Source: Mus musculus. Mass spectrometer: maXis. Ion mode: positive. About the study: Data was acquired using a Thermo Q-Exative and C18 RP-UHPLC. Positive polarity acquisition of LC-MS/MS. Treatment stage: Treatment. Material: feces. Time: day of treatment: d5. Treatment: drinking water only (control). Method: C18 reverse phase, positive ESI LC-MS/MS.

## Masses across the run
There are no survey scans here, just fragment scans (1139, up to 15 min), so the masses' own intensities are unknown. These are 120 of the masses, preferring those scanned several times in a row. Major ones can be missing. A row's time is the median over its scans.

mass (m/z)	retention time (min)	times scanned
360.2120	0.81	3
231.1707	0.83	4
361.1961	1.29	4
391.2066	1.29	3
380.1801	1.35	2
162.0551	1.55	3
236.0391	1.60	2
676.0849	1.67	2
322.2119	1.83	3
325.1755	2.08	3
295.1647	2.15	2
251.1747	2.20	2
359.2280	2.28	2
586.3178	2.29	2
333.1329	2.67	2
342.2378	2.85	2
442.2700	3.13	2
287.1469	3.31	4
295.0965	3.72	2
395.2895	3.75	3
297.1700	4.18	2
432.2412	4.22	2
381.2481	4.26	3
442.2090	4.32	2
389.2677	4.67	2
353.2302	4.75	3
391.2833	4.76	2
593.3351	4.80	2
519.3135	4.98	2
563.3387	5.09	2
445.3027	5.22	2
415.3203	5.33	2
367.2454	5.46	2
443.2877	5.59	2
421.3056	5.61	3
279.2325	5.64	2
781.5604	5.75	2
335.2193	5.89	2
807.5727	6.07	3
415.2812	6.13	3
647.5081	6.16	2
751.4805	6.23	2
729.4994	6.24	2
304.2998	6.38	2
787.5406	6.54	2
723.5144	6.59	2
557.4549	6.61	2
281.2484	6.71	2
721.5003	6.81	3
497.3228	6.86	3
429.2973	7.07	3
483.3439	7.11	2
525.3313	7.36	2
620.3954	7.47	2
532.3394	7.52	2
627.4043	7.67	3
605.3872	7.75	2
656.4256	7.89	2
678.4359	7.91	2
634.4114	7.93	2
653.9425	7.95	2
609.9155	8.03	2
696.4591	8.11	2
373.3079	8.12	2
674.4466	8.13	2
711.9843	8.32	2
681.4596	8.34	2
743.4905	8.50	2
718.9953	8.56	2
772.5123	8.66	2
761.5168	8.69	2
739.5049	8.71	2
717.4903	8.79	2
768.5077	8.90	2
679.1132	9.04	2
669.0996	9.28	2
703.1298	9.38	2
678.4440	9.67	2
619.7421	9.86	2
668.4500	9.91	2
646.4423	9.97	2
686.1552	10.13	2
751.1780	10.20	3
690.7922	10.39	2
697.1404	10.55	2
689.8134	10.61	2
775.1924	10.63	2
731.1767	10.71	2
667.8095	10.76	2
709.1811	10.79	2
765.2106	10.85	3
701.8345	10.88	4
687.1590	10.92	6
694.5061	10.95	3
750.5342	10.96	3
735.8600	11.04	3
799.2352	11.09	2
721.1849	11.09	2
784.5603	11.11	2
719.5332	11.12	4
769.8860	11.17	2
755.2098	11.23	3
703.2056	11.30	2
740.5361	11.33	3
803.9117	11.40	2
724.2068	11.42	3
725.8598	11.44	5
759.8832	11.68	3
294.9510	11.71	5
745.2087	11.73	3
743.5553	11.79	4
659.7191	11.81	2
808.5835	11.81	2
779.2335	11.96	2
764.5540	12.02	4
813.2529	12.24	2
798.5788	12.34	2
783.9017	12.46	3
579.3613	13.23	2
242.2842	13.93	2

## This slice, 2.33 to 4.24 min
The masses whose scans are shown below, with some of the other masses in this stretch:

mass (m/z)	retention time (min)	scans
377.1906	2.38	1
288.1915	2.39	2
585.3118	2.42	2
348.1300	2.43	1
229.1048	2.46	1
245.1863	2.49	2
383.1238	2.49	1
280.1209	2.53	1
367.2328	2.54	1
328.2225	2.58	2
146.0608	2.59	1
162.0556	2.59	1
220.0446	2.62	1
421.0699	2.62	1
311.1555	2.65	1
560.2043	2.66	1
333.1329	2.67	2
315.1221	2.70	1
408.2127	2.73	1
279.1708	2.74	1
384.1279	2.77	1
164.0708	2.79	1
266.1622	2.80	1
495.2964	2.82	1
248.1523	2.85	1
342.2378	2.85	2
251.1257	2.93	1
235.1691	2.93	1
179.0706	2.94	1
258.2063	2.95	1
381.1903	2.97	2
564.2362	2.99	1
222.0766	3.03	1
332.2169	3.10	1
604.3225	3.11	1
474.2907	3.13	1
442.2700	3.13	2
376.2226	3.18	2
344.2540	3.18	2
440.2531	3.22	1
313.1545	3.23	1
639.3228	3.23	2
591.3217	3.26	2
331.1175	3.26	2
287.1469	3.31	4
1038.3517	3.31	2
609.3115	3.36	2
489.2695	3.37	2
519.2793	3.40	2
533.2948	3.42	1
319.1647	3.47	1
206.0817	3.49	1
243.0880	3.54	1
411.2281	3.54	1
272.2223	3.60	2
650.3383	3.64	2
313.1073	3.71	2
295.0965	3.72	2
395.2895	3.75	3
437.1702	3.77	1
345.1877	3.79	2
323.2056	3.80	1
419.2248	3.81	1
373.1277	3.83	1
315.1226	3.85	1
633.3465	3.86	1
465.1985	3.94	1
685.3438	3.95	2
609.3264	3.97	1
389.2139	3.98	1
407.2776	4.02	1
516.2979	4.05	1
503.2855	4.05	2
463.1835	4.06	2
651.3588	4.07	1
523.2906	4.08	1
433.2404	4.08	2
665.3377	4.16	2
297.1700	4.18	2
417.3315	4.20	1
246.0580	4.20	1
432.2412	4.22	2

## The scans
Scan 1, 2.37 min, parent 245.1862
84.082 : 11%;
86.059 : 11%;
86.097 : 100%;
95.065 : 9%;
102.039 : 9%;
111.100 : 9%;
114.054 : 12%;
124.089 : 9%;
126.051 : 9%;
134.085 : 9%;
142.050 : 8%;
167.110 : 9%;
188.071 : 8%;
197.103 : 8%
Ion formula probably C12H25N2O3+.
Ranked candidates for C12H24N2O3 [M+H]+: Leucylleucine, CC(C)CC(N)C(=O)NC(CC(C)C)C(=O)O: 0.11; H-Leu-Ile-OH, CCC(C)C(NC(=O)C(N)CC(C)C)C(=O)O: 0.05; not listed: 0.84
Annotated peaks: 114.054 C5H8NO2+; 86.097 C5H12N+; 86.059 C4H8NO+; 84.082 C5H10N+

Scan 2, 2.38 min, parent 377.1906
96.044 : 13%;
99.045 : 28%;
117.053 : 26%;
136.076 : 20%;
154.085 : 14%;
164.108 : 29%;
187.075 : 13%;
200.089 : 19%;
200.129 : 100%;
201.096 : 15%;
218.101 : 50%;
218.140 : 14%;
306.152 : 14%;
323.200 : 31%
Low-mass fragments fit 117.053 C5H9O3+.

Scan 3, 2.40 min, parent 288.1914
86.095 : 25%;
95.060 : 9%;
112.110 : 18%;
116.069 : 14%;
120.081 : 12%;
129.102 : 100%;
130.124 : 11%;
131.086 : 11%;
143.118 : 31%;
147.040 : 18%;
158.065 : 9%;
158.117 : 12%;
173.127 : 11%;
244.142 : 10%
Ion C13H26N3O4+, likely [M+H]+ of C13H25N3O4; structure open. A better scan would help confirm this.
Ranked candidates for C13H25N3O4 [M+H]+: Gly-Val-Ile, CCC(C)C(NC(=O)C(NC(=O)CN)C(C)C)C(=O)O: 0.12; Val-Gly-Ile, CCC(C)C(NC(=O)CNC(=O)C(N)C(C)C)C(=O)O: 0.11; Gly-Ile-Val, CCC(C)C(NC(=O)CN)C(=O)NC(C(=O)O)C(C)C: 0.07; Gly-Val-Leu, CC(C)CC(NC(=O)C(NC(=O)CN)C(C)C)C(=O)O: 0.04; not listed: 0.66
Annotated peaks: 173.127 C8H17N2O2+; 158.117 C8H16NO2+; 147.040 C4H7N2O4+; 143.118 C7H15N2O+; 131.086 C10H11+; 130.124 C7H16NO+; 129.102 C6H13N2O+; 120.081 C8H10N+; 116.069 C5H10NO2+; 95.060 C5H7N2+; 86.095 C5H12N+

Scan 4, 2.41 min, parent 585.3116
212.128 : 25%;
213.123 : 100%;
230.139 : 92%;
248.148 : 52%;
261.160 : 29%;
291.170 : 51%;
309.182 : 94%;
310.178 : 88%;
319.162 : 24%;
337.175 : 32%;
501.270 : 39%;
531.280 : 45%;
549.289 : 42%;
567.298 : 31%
Ion C27H45N4O10+, likely [M+H]+ of C27H44N4O10; structure open. Likely class: Carboxylic acids and derivatives.
Ranked candidates for C27H44N4O10 [M+H]+: CC(C)CC(NCC(=O)C(O)C(O)C(O)CO)C(=O)N1CCCC1C(=O)N1CCCC1C(=O)N1CCCC1C(=O)O (in silico): 0.15; CCC(C)C(NCC(=O)C(O)C(O)C(O)CO)C(=O)N1CCCC1C(=O)N1CCCC1C(=O)N1CCCC1C(=O)O (in silico): 0.05; not listed: 0.80
Annotated peaks: 567.298 C27H43N4O9+ loss of H2O; 549.289 C27H41N4O8+ loss of 2 H2O; 531.280 C27H39N4O7+ loss of 3 H2O; 291.170 C16H23N2O3+; 248.148 C11H22NO5+; 230.139 C11H20NO4+; 213.123 C10H17N2O3+; 212.128 C11H18NO3+

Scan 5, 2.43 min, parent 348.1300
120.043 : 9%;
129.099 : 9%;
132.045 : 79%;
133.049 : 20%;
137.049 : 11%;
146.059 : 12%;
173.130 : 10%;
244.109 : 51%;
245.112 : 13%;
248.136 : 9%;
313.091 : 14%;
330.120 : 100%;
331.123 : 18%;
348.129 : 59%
Losses from the precursor: H2O to 330.120, H2O + NH3 to 313.091.

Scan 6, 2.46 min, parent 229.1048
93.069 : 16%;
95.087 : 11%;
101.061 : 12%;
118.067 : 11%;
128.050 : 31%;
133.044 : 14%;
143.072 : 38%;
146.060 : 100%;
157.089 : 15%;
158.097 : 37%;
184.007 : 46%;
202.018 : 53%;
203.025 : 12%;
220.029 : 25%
Low-mass fragments fit 101.061 C5H9O2+.

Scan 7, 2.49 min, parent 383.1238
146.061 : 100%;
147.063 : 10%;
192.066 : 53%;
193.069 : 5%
The ion is C20H19N2O6+.
Annotated peaks: 192.066 C10H10NO3+; 146.061 C9H8NO+

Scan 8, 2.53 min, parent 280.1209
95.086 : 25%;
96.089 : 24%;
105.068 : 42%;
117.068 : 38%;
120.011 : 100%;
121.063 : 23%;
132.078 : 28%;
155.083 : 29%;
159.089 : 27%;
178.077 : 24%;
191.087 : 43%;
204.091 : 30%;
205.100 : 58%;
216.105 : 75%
Losses from the precursor: CH2O2 + H2O to 216.105.

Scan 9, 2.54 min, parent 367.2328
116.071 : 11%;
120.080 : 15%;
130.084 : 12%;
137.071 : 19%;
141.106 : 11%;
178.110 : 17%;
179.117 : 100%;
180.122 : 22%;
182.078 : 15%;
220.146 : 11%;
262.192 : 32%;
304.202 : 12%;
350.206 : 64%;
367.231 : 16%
Ion formula probably C18H31N4O4+. A better scan would help confirm this.
Annotated peaks: 367.231 precursor; 350.206 C18H28N3O4+ loss of NH3; 304.202 C17H26N3O2+ loss of CH5NO2; 262.192 C15H24N3O+; 179.117 C10H15N2O+; 137.071 C7H9N2O+; 120.080 C8H10N+; 116.071 C5H10NO2+

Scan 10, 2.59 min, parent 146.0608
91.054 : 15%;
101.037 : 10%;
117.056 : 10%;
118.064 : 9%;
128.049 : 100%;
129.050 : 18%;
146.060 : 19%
The ion is C9H8NO+.
Annotated peaks: 146.060 precursor; 128.049 C9H6N+ loss of H2O; 118.064 C8H8N+ loss of CO; 101.037 C8H5+ loss of CH3NO; 91.054 C7H7+ loss of C2HNO

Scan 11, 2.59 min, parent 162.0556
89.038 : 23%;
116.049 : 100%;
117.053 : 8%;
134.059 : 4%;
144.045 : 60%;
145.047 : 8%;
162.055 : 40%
The ion is C9H8NO2+.
Annotated peaks: 162.055 precursor; 144.045 C9H6NO+ loss of H2O; 134.059 C8H8NO+ loss of CO; 116.049 C8H6N+ loss of CH2O2; 89.038 C7H5+ loss of C2H3NO2

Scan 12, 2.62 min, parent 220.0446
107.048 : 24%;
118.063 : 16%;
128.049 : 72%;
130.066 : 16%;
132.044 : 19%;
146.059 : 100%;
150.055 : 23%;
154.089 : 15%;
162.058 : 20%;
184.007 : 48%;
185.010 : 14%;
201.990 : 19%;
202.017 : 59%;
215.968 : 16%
Ion formula probably C11H10NO2S+. A better scan would help confirm this.

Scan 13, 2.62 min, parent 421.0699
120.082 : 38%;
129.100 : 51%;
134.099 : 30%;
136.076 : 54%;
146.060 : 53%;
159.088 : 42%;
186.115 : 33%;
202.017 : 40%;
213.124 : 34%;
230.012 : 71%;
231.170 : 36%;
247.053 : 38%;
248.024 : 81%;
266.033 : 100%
Ranked ion formulas (unconfirmed): C18H17N2O8S+, score 0.19.

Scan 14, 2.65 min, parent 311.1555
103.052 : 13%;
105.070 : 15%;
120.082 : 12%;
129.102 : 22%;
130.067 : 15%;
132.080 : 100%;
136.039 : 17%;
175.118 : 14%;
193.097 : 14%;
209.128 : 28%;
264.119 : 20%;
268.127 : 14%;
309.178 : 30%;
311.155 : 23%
Unknown.

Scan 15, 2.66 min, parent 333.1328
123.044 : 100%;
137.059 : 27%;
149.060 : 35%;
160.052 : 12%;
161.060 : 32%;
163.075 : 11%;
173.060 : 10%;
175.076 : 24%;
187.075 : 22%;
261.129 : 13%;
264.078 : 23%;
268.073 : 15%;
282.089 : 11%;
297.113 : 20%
Ion formula probably C18H21O6+.
Annotated peaks: 297.113 C18H17O4+ loss of 2 H2O; 187.075 C12H11O2+; 175.076 C11H11O2+; 173.060 C11H9O2+; 163.075 C10H11O2+; 161.060 C10H9O2+; 149.060 C9H9O2+; 137.059 C8H9O2+; 123.044 C7H7O2+

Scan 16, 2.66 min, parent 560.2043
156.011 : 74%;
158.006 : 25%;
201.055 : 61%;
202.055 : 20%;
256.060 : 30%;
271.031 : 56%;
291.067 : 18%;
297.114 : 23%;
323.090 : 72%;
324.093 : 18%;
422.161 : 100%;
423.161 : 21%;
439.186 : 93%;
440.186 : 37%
Ranked ion formulas (unconfirmed): C28H35NO9P+, score 0.09.

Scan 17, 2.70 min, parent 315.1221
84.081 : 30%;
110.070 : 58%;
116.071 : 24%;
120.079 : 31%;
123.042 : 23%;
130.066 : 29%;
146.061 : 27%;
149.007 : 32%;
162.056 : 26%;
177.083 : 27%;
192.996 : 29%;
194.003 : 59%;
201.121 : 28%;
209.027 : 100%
Low-mass fragments fit 116.071 C5H10NO2+, 84.081 C5H10N+. Possible markers: 84.081 (lysine or pipecolate immonium).

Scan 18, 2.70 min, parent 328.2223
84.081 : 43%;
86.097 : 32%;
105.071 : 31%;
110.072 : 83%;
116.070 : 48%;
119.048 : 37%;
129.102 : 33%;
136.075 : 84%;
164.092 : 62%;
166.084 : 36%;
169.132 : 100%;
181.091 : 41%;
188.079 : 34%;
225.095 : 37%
Ion C16H30N3O4+, likely [M+H]+ of C16H29N3O4; structure open. A better scan would help confirm this.
Ranked candidates for C16H29N3O4 [M+H]+: Ile-Pro-Val, CCC(C)C(N)C(=O)N1CCCC1C(=O)NC(C(=O)O)C(C)C: 0.32; Leu-Pro-Val, CC(C)CC(N)C(=O)N1CCCC1C(=O)NC(C(=O)O)C(C)C: 0.03; not listed: 0.65
Annotated peaks: 169.132 C9H17N2O+; 166.084 C4H12N3O4+; 164.092 C6H14NO4+; 136.075 C8H10NO+; 129.102 C6H13N2O+; 119.048 C8H7O+; 116.070 C5H10NO2+; 110.072 C5H8N3+; 105.071 C8H9+; 86.097 C5H12N+; 84.081 C5H10N+

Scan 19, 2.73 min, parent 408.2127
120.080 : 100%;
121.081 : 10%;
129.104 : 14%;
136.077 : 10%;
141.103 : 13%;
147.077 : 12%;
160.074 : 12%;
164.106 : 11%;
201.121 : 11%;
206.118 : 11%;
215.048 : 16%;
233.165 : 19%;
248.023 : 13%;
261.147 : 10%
Ion C20H30N3O6+, likely [M+H]+ of C20H29N3O6; structure open. A better scan would help confirm this.
Ranked candidates for C20H29N3O6 [M+H]+: Phe-Ile-Glu, CCC(C)C(NC(=O)C(N)Cc1ccccc1)C(=O)NC(CCC(=O)O)C(=O)O: 0.15; Phe-Glu-Ile, CCC(C)C(NC(=O)C(CCC(=O)O)NC(=O)C(N)Cc1ccccc1)C(=O)O: 0.07; Phe-Leu-Glu, CC(C)CC(NC(=O)C(N)Cc1ccccc1)C(=O)NC(CCC(=O)O)C(=O)O: 0.07; Ile-Phe-Glu, CCC(C)C(N)C(=O)NC(Cc1ccccc1)C(=O)NC(CCC(=O)O)C(=O)O: 0.03; not listed: 0.68
Annotated peaks: 233.165 C14H21N2O+; 206.118 C12H16NO2+; 164.106 C10H14NO+; 147.077 C5H11N2O3+; 141.103 C7H13N2O+; 136.077 C8H10NO+; 129.104 C6H13N2O+; 120.080 C8H10N+

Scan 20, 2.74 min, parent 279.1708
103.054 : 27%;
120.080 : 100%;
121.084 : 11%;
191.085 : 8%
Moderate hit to Phenylalanylisoleucine, C(=O)(NC(C(=O)O)C(C)CC)C(N)Cc1ccccc1; C15H22N2O3 as [M+H]+. The formula is firmer than the structure. Alternative with the same formula: H-Phe-Leu-OH (CC(C)CC(NC(=O)C(N)Cc1ccccc1)C(=O)O).
Annotated peaks: 120.080 C8H10N+; 103.054 C8H7+

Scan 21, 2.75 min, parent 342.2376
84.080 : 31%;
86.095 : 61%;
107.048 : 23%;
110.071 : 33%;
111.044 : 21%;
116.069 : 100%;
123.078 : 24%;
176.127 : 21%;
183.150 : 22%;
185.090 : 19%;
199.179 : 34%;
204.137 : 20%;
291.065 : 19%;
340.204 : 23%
Ion C17H32N3O4+, likely [M+H]+ of C17H31N3O4; structure open. A better scan would help confirm this.
Ranked candidates for C17H31N3O4 [M+H]+: Ile-Leu-Pro, CCC(C)C(N)C(=O)NC(CC(C)C)C(=O)N1CCCC1C(=O)O: 0.13; Leu-Ile-Pro, CCC(C)C(NC(=O)C(N)CC(C)C)C(=O)N1CCCC1C(=O)O: 0.12; Ile-Ile-Pro, CCC(C)C(N)C(=O)NC(C(=O)N1CCCC1C(=O)O)C(C)CC: 0.12; Leu-Leu-Pro, CC(C)CC(N)C(=O)NC(CC(C)C)C(=O)N1CCCC1C(=O)O: 0.11; not listed: 0.52
Annotated peaks: 199.179 C11H23N2O+; 185.090 C8H13N2O3+; 183.150 C10H19N2O+; 176.127 C8H18NO3+; 123.078 C3H11N2O3+; 116.069 C5H10NO2+; 111.044 C6H7O2+; 110.071 C5H8N3+; 107.048 C7H7O+; 86.095 C5H12N+; 84.080 C5H10N+

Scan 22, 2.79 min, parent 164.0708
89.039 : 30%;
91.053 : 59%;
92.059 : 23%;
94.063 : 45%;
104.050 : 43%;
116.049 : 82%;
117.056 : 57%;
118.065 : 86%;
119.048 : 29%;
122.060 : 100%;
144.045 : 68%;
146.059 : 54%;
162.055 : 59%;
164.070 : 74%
The ion is C9H10NO2+.
Annotated peaks: 164.070 precursor; 146.059 C9H8NO+ loss of H2O; 122.060 C7H8NO+ loss of C2H2O; 119.048 C8H7O+ loss of CH3NO; 118.065 C8H8N+ loss of CH2O2; 116.049 C8H6N+ loss of CH4O2; 104.050 C7H6N+ loss of C2H4O2; 94.063 C6H8N+ loss of C3H2O2; 91.053 C7H7+ loss of C2H3NO2; 89.039 C7H5+ loss of C2H5NO2

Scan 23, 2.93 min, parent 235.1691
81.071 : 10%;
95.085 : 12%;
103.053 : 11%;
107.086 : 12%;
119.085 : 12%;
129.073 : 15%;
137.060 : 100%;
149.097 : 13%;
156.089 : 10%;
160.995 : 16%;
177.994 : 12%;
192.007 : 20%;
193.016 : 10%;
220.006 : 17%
Ion formula probably C15H23O2+.
Ranked candidates for C15H22O2 [M+H]+: heptyl 2-phenylacetate, CCCCCCCOC(=O)Cc1ccccc1: 0.08; 4-Octylbenzoic acid, CCCCCCCCc1ccc(C(=O)O)cc1: 0.04; not listed: 0.88
Annotated peaks: 149.097 C10H13O+ loss of C5H10O; 137.060 C8H9O2+ loss of C7H14; 119.085 C9H11+; 107.086 C8H11+; 103.053 C8H7+; 95.085 C7H11+; 81.071 C6H9+

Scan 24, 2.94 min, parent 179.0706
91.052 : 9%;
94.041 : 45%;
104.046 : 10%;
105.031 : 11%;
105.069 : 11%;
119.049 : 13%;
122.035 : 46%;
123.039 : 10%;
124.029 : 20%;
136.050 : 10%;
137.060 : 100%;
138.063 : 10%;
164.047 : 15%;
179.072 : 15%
The ion is C10H11O3+.
Annotated peaks: 179.072 precursor; 137.060 C8H9O2+ loss of C2H2O; 119.049 C8H7O+ loss of C2H4O2; 105.069 C8H9+ loss of C2H2O3; 91.052 C7H7+ loss of C3H4O3

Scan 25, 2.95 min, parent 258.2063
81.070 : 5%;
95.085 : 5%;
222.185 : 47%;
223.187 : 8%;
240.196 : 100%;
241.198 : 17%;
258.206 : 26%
Ion C14H28NO3+, likely [M+H]+ of C14H27NO3; structure open.
Ranked candidates for C14H27NO3 [M+H]+: CC1NC(CCCCCCCC(=O)O)CCC1O: 0.21; not listed: 0.79
Annotated peaks: 258.206 precursor; 240.196 C14H26NO2+ loss of H2O; 222.185 C14H24NO+ loss of 2 H2O; 95.085 C7H11+; 81.070 C6H9+

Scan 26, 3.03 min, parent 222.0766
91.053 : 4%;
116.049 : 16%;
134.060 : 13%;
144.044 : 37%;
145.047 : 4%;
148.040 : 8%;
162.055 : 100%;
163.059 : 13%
Ion C11H12NO4+, likely [M+H]+ of C11H11NO4; structure open.
Ranked candidates for C11H11NO4 [M+H]+: 3,5-dihydroxy-3-(2-oxopropyl)-1H-indol-2-one, CC(=O)CC1(O)C(=O)Nc2ccc(O)cc21: 0.22; Methyl 5-hydroxyoxindole-3-acetate, COC(=O)CC1C(=O)Nc2ccc(O)cc21: 0.16; (7-hydroxy-2-oxo-3,4-dihydro-1H-quinolin-3-yl) acetate, CC(=O)OC1Cc2ccc(O)cc2NC1=O: 0.03; not listed: 0.59
Annotated peaks: 162.055 C9H8NO2+ loss of C2H4O2; 148.040 C8H6NO2+ loss of C3H6O2; 144.044 C9H6NO+ loss of C2H6O3; 134.060 C8H8NO+ loss of C3H4O3; 116.049 C8H6N+; 91.053 C7H7+

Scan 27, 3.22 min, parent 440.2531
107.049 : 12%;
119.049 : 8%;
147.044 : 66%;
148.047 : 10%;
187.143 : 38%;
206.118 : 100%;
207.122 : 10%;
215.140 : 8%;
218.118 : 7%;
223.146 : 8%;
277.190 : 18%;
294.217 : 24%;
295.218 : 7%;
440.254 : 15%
Ion C25H34N3O4+, likely [M+H]+ of C25H33N3O4; structure open.
Ranked candidates for C25H33N3O4 [M+H]+: NCCCCN(CCCNC(=O)CCc1ccc(O)cc1)C(=O)C=Cc1ccc(O)cc1 (in silico): 0.13; O=C(C=Cc1ccc(O)cc1)NCCCCNCCCNC(=O)CCc1ccc(O)cc1 (in silico): 0.09; not listed: 0.78
Annotated peaks: 440.254 precursor; 294.217 C16H28N3O2+; 277.190 C16H25N2O2+; 218.118 C13H16NO2+; 215.140 C10H19N2O3+; 206.118 C12H16NO2+; 187.143 C9H19N2O2+; 147.044 C9H7O2+; 119.049 C8H7O+; 107.049 C7H7O+

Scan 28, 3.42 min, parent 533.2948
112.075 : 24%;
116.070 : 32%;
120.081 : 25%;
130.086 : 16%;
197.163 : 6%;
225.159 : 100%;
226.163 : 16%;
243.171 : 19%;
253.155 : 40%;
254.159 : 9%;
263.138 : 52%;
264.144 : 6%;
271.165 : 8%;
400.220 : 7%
Ion C27H41N4O7+, likely [M+H]+ of C27H40N4O7; structure open.
Annotated peaks: 400.220 C22H30N3O4+; 271.165 C13H23N2O4+; 263.138 C14H19N2O3+; 253.155 C13H21N2O3+; 243.171 C12H23N2O3+; 225.159 C12H21N2O2+; 197.163 C11H21N2O+; 130.086 C6H12NO2+; 120.081 C8H10N+; 116.070 C5H10NO2+; 112.075 C6H10NO+

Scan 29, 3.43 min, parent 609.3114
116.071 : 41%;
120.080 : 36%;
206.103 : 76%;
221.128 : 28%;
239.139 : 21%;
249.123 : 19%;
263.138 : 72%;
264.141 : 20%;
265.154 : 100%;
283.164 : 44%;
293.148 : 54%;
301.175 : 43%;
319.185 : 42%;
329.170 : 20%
Ion C29H45N4O10+, likely [M+H]+ of C29H44N4O10; structure open.
Annotated peaks: 319.185 C14H27N2O6+; 301.175 C14H25N2O5+; 265.154 C14H21N2O3+; 263.138 C14H19N2O3+; 249.123 C13H17N2O3+; 239.139 C12H19N2O3+; 221.128 C12H17N2O2+; 206.103 C8H16NO5+; 120.080 C8H10N+; 116.071 C5H10NO2+

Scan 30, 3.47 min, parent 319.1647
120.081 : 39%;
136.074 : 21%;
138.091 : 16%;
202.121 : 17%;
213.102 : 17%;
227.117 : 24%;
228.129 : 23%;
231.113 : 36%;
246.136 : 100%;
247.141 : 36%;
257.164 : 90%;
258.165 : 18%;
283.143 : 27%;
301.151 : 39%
Ion formula probably C17H23N2O4+.
Annotated peaks: 301.151 C17H21N2O3+ loss of H2O; 283.143 C17H19N2O2+ loss of 2 H2O; 257.164 C16H21N2O+ loss of CH2O3; 231.113 C13H15N2O2+ loss of C4H8O2; 227.117 C14H15N2O+ loss of C3H8O3; 213.102 C13H13N2O+; 202.121 C13H16NO+; 138.091 C8H12NO+; 136.074 C8H10NO+; 120.081 C8H10N+

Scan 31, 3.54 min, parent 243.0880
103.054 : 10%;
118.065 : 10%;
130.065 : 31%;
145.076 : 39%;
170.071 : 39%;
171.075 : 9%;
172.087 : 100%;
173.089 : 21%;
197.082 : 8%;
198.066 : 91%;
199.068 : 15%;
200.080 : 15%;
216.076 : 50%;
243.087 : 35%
Level 2: lumichrome | C12H10N4O2 | [M+H]+ | Cc1cc2nc3[nH]c(=O)[nH]c(=O)c3nc2cc1C.
Annotated peaks: 243.087 precursor; 216.076 C11H10N3O2+ loss of HCN; 200.080 C11H10N3O+ loss of HNCO; 198.066 C11H8N3O+ loss of CH3NO; 197.082 C11H9N4+ loss of CH2O2; 172.087 C10H10N3+ loss of C2HNO2; 170.071 C10H8N3+ loss of C2H3NO2; 145.076 C9H9N2+ loss of C3H2N2O2; 130.065 C9H8N+; 118.065 C8H8N+; 103.054 C8H7+

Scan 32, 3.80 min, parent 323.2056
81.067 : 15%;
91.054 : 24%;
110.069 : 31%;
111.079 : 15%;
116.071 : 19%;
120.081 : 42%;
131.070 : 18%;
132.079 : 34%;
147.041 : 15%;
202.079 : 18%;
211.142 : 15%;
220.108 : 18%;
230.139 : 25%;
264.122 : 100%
Low-mass fragments fit 116.071 C5H10NO2+.

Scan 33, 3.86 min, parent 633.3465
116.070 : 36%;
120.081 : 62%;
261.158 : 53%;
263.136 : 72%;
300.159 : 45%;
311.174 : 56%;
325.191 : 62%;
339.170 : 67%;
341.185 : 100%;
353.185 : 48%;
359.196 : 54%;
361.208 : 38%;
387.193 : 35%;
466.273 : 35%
Ion formula probably C32H49N4O9+. This ion alone may not settle the call.
Annotated peaks: 387.193 C21H27N2O5+; 359.196 C20H27N2O4+; 325.191 C20H25N2O2+; 300.159 C18H22NO3+; 120.081 C8H10N+; 116.070 C5H10NO2+

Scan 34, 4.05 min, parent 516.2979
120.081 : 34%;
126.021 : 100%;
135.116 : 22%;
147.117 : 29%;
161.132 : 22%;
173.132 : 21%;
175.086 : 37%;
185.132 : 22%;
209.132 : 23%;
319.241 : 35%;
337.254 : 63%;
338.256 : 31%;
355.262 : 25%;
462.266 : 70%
Formula C26H45NO7S, ion [M+H]+. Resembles taurohyocholic acid (CC(CCC(=O)NCCS(=O)(=O)O)C1CCC2C3C(O)C(O)C4CC(O)CCC4(C)C3CCC12C) but not peak for peak; possibly an isomer.
Annotated peaks: 462.266 C26H40NO4S+ loss of 3 H2O; 319.241 C24H31+; 209.132 C16H17+; 185.132 C14H17+; 173.132 C13H17+; 161.132 C12H17+; 147.117 C11H15+; 135.116 C10H15+; 126.021 C2H8NO3S+

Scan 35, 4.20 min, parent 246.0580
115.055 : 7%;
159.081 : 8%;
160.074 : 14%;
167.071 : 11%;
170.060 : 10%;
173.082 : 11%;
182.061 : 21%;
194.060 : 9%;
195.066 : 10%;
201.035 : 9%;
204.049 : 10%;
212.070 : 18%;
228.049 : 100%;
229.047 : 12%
Ion C13H12NO2S+, likely [M+H]+ of C13H11NO2S; structure open.
Annotated peaks: 228.049 C13H10NOS+ loss of H2O; 212.070 C13H10NO2+ loss of H2S; 204.049 C11H10NOS+ loss of C2H2O; 201.035 C12H9OS+ loss of CH3NO; 194.060 C13H8NO+; 182.061 C12H8NO+ loss of CH4OS; 170.060 C11H8NO+ loss of C2H4OS; 160.074 C10H10NO+ loss of C3H2OS; 159.081 C11H11O+ loss of C2HNOS; 115.055 C9H7+

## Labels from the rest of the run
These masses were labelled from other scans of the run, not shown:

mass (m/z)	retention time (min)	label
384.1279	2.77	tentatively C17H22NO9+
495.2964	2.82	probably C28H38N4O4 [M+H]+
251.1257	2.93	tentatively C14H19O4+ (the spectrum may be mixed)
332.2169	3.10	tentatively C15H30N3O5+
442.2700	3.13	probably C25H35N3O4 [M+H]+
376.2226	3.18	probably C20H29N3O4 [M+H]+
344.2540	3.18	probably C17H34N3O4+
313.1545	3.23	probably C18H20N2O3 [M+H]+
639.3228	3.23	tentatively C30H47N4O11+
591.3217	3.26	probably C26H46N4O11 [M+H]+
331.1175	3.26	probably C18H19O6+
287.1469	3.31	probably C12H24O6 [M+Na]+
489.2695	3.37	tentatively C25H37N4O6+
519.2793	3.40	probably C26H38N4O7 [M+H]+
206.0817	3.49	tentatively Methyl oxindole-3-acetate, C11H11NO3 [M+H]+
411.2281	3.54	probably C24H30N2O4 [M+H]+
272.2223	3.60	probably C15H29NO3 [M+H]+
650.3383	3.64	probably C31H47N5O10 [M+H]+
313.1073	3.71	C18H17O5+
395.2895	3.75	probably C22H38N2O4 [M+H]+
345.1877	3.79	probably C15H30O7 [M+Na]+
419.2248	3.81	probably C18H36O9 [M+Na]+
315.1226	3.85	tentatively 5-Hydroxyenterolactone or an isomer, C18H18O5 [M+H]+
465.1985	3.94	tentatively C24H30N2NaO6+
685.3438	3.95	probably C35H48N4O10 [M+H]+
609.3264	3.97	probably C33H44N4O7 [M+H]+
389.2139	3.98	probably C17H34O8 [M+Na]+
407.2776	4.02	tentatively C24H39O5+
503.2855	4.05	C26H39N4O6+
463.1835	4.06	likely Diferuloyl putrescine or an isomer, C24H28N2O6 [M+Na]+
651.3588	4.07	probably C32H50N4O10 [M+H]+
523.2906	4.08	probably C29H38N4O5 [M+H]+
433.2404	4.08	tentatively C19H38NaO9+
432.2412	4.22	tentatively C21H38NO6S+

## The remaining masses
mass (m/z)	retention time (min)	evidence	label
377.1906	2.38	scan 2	not assigned
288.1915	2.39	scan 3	probably C13H25N3O4 [M+H]+
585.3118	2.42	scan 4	probably C27H44N4O10 [M+H]+
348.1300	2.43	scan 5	not assigned
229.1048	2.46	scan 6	not assigned
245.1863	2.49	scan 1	tentatively C12H25N2O3+
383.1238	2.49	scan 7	C20H19N2O6+
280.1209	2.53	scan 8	not assigned
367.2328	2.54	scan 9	tentatively C18H31N4O4+
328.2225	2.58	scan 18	probably C16H29N3O4 [M+H]+
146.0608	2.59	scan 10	C9H8NO+
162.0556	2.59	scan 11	C9H8NO2+
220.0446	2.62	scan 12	tentatively C11H10NO2S+
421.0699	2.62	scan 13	not assigned
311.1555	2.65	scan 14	not assigned
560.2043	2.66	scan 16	not assigned
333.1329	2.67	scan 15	tentatively C18H21O6+
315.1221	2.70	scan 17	not assigned
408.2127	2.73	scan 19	probably C20H29N3O6 [M+H]+
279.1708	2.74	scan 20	tentatively Phenylalanylisoleucine or an isomer, C15H22N2O3 [M+H]+
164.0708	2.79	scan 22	C9H10NO2+
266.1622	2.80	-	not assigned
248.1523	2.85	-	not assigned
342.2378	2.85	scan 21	probably C17H31N3O4 [M+H]+
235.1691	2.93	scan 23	tentatively C15H23O2+
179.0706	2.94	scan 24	C10H11O3+
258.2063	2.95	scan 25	probably C14H27NO3 [M+H]+
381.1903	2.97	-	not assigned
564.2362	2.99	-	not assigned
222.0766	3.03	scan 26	probably C11H11NO4 [M+H]+
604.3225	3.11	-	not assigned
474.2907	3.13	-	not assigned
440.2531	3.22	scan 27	probably C25H33N3O4 [M+H]+
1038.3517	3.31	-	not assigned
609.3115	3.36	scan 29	probably C29H44N4O10 [M+H]+
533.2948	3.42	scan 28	probably C27H40N4O7 [M+H]+
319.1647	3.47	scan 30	tentatively C17H23N2O4+
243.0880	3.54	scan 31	putatively lumichrome, C12H10N4O2 [M+H]+
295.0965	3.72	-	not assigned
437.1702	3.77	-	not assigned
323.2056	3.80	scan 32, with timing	probably [M+H]+ of the molecule that gives 345.1877 (C15H30O7)
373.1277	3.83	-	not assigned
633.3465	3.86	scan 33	tentatively C32H49N4O9+
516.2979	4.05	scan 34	tentatively taurohyocholic acid or an isomer, C26H45NO7S [M+H]+
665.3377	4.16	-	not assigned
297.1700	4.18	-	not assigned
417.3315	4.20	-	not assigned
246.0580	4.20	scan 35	probably C13H11NO2S [M+H]+

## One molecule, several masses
- At 3.79 min, 2 masses probably come from one molecule, C15H30O7: 345.1877 [M+Na]+ and 323.2056 [M+H]+.